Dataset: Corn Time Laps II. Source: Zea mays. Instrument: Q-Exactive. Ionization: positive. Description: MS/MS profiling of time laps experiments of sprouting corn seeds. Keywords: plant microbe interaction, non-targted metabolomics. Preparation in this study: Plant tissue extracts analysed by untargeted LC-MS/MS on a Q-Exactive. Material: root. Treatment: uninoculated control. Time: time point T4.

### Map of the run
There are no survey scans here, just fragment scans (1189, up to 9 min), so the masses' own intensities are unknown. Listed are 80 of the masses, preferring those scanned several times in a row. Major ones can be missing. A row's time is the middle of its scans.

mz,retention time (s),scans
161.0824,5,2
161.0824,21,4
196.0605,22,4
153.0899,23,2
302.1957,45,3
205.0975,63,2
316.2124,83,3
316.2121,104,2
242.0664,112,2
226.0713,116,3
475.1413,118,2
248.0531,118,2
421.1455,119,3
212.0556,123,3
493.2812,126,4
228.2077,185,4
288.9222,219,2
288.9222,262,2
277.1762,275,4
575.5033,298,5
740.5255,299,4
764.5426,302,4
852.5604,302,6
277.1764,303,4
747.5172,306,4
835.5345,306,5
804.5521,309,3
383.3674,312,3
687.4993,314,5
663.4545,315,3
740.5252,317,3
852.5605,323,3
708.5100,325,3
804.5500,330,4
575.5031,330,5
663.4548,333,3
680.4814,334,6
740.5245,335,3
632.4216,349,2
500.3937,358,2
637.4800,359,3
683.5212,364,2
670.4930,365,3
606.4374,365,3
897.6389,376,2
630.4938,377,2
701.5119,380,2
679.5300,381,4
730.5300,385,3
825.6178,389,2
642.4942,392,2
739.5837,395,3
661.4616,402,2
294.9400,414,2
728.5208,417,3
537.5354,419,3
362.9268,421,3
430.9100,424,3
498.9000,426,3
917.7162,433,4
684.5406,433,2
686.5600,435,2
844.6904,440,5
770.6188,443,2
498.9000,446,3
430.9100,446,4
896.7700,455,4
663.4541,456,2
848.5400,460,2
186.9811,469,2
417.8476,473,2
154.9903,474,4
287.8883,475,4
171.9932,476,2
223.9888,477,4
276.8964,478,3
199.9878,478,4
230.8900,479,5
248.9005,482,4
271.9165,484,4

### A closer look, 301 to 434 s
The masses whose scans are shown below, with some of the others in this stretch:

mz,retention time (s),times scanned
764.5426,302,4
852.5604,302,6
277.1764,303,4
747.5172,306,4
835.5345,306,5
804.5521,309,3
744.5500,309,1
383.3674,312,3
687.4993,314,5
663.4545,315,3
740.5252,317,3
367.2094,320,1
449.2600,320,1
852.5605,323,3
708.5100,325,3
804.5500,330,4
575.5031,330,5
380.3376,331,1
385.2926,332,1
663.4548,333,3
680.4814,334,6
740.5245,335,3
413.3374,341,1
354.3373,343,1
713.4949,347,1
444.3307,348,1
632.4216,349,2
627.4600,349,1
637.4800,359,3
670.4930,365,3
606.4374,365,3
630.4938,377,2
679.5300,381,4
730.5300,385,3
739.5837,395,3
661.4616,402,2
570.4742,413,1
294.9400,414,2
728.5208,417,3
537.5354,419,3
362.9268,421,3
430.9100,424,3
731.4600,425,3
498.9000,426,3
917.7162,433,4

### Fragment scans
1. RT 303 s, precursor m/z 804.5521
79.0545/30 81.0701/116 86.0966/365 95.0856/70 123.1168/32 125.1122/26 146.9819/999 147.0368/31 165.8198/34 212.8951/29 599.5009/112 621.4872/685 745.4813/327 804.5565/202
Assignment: C44H80NNaO8P+; most likely C44H80NO8P as [M+Na]+. No structure assigned. (p = 0.96).
Annotated peaks:
81.0701 C6H9+
86.0966 C5H12N+
95.0856 C7H11+
146.9819 C2H5NaO4P+
745.4813 C41H71NaO8P+
804.5565 C44H80NNaO8P+ (precursor)

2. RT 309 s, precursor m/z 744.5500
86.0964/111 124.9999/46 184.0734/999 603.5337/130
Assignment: Ion formula C41H79NO8P+; adduct and structure open. (p = 0.99).
Annotated peaks:
86.0964 C5H12N+
124.9999 C2H6O4P+
184.0734 C5H15NO4P+
603.5337 C39H71O4+

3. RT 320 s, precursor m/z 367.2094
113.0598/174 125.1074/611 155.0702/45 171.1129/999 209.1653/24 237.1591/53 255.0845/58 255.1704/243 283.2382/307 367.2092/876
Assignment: By mass alone: 171.1129 C8H15N2O2+, 125.1074 C7H13N2+, 113.0598 C6H9O2+.

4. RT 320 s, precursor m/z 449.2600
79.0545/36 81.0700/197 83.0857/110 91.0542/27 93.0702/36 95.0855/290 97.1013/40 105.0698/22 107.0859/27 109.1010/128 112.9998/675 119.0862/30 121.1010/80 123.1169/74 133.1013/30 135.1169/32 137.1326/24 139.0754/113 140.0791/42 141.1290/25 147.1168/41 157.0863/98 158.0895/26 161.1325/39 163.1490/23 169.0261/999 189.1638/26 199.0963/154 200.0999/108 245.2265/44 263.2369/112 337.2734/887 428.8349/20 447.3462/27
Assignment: By mass alone: 157.0863 C8H13O3+, 123.1169 C9H15+, 121.1010 C9H13+, 109.1010 C8H13+, 95.0855 C7H11+, 83.0857 C6H11+, 81.0700 C6H9+.

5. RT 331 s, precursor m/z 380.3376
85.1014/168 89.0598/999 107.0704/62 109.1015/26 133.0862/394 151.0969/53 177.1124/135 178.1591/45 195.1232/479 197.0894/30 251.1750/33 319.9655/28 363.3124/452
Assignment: Likely 3,6,9,12-Tetraoxatetracosan-1-ol, CCCCCCCCCCCCOCCOCCOCCOCCO or a close isomer (C20H42O5, [M+NH4]+). (p = 0.82).
Annotated peaks:
85.1014 C6H13+
107.0704 C4H11O3+
151.0969 C6H15O4+
178.1591 C12H20N+
195.1232 C8H19O5+
363.3124 C20H43O5+

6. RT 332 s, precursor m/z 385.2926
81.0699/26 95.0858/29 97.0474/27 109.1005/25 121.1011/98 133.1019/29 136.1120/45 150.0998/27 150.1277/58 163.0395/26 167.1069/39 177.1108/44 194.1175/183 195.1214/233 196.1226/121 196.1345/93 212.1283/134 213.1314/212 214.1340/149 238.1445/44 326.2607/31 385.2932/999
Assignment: Appears at about the same time as scan 5, and the two masses fit one molecule, C20H42O5, as [M+NH4]+ there and [M+Na]+ here. That would make the ion C20H42NaO5+.

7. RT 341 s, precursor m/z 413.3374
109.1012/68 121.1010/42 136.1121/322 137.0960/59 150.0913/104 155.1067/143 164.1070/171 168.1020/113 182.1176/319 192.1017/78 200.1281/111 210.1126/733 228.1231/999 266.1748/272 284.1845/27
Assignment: Best ion formula, uncertain: C23H45N2O4+. (p = 0.78).
Annotated peaks:
109.1012 C8H13+
121.1010 C9H13+
136.1121 C9H14N+
137.0960 C9H13O+
150.0913 C9H12NO+
155.1067 C9H15O2+
164.1070 C10H14NO+
168.1020 C9H14NO2+
182.1176 C10H16NO2+
192.1017 C11H14NO2+
200.1281 C10H18NO3+
210.1126 C11H16NO3+
228.1231 C11H18NO4+

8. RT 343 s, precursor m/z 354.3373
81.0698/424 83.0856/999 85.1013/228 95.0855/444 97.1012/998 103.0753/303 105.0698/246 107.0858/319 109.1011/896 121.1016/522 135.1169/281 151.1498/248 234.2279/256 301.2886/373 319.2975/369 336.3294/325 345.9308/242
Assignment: Ion formula C22H44NO2+; adduct and structure open. (p = 0.98).
Annotated peaks:
81.0698 C6H9+
83.0856 C6H11+
85.1013 C6H13+
95.0855 C7H11+
97.1012 C7H13+
103.0753 C5H11O2+
105.0698 C8H9+
107.0858 C8H11+
109.1011 C8H13+
121.1016 C9H13+
135.1169 C10H15+
301.2886 C22H37+

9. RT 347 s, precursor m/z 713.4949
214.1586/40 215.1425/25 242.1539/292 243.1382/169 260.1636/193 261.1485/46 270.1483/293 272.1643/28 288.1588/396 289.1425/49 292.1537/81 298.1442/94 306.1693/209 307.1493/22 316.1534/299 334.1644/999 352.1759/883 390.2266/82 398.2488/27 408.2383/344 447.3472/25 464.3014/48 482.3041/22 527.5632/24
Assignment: Formula candidates: C38H69N2O10+ 0.18.

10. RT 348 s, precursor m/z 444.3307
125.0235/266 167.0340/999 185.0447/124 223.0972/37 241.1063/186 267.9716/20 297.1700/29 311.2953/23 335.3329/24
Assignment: Best ion formula, uncertain: C22H47NNaO6+. This ion alone may not settle the call.

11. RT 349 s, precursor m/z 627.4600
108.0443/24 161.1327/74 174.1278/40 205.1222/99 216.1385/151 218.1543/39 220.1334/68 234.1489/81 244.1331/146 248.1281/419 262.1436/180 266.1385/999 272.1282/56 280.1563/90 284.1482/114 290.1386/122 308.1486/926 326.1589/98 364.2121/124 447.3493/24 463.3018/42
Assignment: Best ion formula, uncertain: C37H64NaO6+. This ion alone may not settle the call. Some main peaks are unassigned, so the spectrum may be mixed.

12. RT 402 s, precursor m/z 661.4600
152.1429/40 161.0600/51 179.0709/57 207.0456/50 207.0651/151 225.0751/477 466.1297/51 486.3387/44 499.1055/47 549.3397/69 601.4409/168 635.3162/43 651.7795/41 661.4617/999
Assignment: Neutral losses: C2H4O2 to 601.4409. By mass alone: 152.1429 C10H18N+.

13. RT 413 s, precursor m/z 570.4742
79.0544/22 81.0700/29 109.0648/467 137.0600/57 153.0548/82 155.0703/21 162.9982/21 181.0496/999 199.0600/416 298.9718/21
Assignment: C33H64NO6+; most likely C33H60O6 as [M+NH4]+. No structure assigned. (p = 0.91).
Candidates for C33H60O6 [M+NH4]+, with the chance of each:
tris(2-ethylhexyl) cyclohexane-1,2,4-tricarboxylate, CCCCC(CC)COC(=O)C1CCC(C(=O)OCC(CC)CCCC)C(C(=O)OCC(CC)CCCC)C1, p=0.19
tris(2-ethylhexyl) cyclohexane-1,2,3-tricarboxylate, CCCCC(CC)COC(=O)C1CCCC(C(=O)OCC(CC)CCCC)C1C(=O)OCC(CC)CCCC, p=0.05
tris(2-ethylhexyl) cyclohexane-1,3,5-tricarboxylate, CCCCC(CC)COC(=O)C1CC(C(=O)OCC(CC)CCCC)CC(C(=O)OCC(CC)CCCC)C1, p=0.05
tris(6-methylheptyl) cyclohexane-1,2,4-tricarboxylate, CC(C)CCCCCOC(=O)C1CCC(C(=O)OCCCCCC(C)C)C(C(=O)OCCCCCC(C)C)C1, p=0.04
trioctyl cyclohexane-1,2,4-tricarboxylate, CCCCCCCCOC(=O)C1CCC(C(=O)OCCCCCCCC)C(C(=O)OCCCCCCCC)C1, p=0.04
not listed, p=0.63
Annotated peaks:
109.0648 C7H9O+
137.0600 C8H9O2+
153.0548 C8H9O3+
181.0496 C9H9O4+
199.0600 C9H11O5+

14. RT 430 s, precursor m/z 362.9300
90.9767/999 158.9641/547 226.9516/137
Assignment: Likely salt cluster ion. (p = 0.97)

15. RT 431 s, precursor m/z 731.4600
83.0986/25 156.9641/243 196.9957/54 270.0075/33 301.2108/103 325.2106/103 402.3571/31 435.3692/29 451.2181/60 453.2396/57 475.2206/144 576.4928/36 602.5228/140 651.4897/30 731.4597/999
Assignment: Best ion formula, uncertain: C40H69NaO8P+. A better scan would help confirm this.

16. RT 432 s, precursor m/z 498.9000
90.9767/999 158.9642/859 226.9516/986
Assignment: Likely salt cluster ion. (p = 0.96)

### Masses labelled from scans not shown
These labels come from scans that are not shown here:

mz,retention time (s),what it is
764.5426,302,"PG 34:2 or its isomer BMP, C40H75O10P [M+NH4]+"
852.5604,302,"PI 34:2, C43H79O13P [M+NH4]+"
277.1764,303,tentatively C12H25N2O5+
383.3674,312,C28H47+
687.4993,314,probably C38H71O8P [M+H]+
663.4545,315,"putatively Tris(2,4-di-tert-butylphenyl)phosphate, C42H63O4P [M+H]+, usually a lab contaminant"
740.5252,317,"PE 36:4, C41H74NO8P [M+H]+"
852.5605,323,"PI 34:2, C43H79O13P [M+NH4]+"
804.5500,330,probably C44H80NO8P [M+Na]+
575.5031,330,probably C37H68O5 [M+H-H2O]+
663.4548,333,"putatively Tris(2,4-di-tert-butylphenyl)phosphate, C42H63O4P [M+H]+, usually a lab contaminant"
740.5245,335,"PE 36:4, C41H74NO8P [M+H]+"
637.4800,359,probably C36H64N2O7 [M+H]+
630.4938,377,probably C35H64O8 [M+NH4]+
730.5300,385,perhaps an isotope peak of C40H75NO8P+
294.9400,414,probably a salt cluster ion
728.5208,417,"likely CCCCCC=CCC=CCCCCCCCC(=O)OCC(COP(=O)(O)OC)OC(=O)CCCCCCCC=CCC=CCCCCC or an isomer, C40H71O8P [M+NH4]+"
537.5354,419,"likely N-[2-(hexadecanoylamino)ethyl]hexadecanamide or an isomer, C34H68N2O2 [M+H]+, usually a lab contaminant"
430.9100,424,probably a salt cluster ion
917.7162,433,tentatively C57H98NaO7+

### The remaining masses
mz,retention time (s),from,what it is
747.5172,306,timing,probably [M+H]+ of the molecule that gives 764.5426 (PG 34:2 or its isomer BMP)
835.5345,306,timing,probably [M+H]+ of the molecule that gives 852.5604 (PI 34:2)
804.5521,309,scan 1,probably C44H80NO8P [M+Na]+
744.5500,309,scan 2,C41H79NO8P+
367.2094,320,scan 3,unknown
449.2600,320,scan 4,unknown
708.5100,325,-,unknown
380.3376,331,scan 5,"likely 3,6,9,12-Tetraoxatetracosan-1-ol or an isomer, C20H42O5 [M+NH4]+, usually a lab contaminant"
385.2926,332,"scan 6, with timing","probably [M+Na]+ of the molecule that gives 380.3376 (likely 3,6,9,12-Tetraoxatetracosan-1-ol or an isomer), usually a lab contaminant"
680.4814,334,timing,"probably [M+NH4]+ of the molecule that gives 663.4548 (putatively Tris(2,4-di-tert-butylphenyl)phosphate), usually a lab contaminant"
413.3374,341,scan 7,tentatively C23H45N2O4+
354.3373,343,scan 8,C22H44NO2+
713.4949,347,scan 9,unknown
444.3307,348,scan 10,tentatively C22H47NNaO6+
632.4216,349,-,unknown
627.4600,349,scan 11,tentatively C37H64NaO6+ (the spectrum may be mixed)
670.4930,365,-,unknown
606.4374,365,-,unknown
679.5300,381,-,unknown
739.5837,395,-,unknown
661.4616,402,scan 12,unknown
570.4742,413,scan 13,probably C33H60O6 [M+NH4]+
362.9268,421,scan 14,probably a salt cluster ion
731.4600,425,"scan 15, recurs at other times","tentatively C40H69NaO8P+ (perhaps background, or a peak's tail)"
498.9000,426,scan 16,probably a salt cluster ion

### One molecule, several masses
- At 302 s, 2 masses probably come from one molecule, PG 34:2 or its isomer BMP (C40H75O10P): 764.5426 [M+NH4]+ and 747.5172 [M+H]+.
- At 302 s, 2 masses probably come from one molecule, PI 34:2 (C43H79O13P): 852.5604 [M+NH4]+ and 835.5345 [M+H]+.
- At 331 s, 2 masses probably come from one molecule, likely 3,6,9,12-Tetraoxatetracosan-1-ol or an isomer (C20H42O5), usually a lab contaminant: 380.3376 [M+NH4]+ and 385.2926 [M+Na]+.
- At 333 s, 2 masses probably come from one molecule, putatively Tris(2,4-di-tert-butylphenyl)phosphate (C42H63O4P), usually a lab contaminant: 663.4548 [M+H]+ and 680.4814 [M+NH4]+.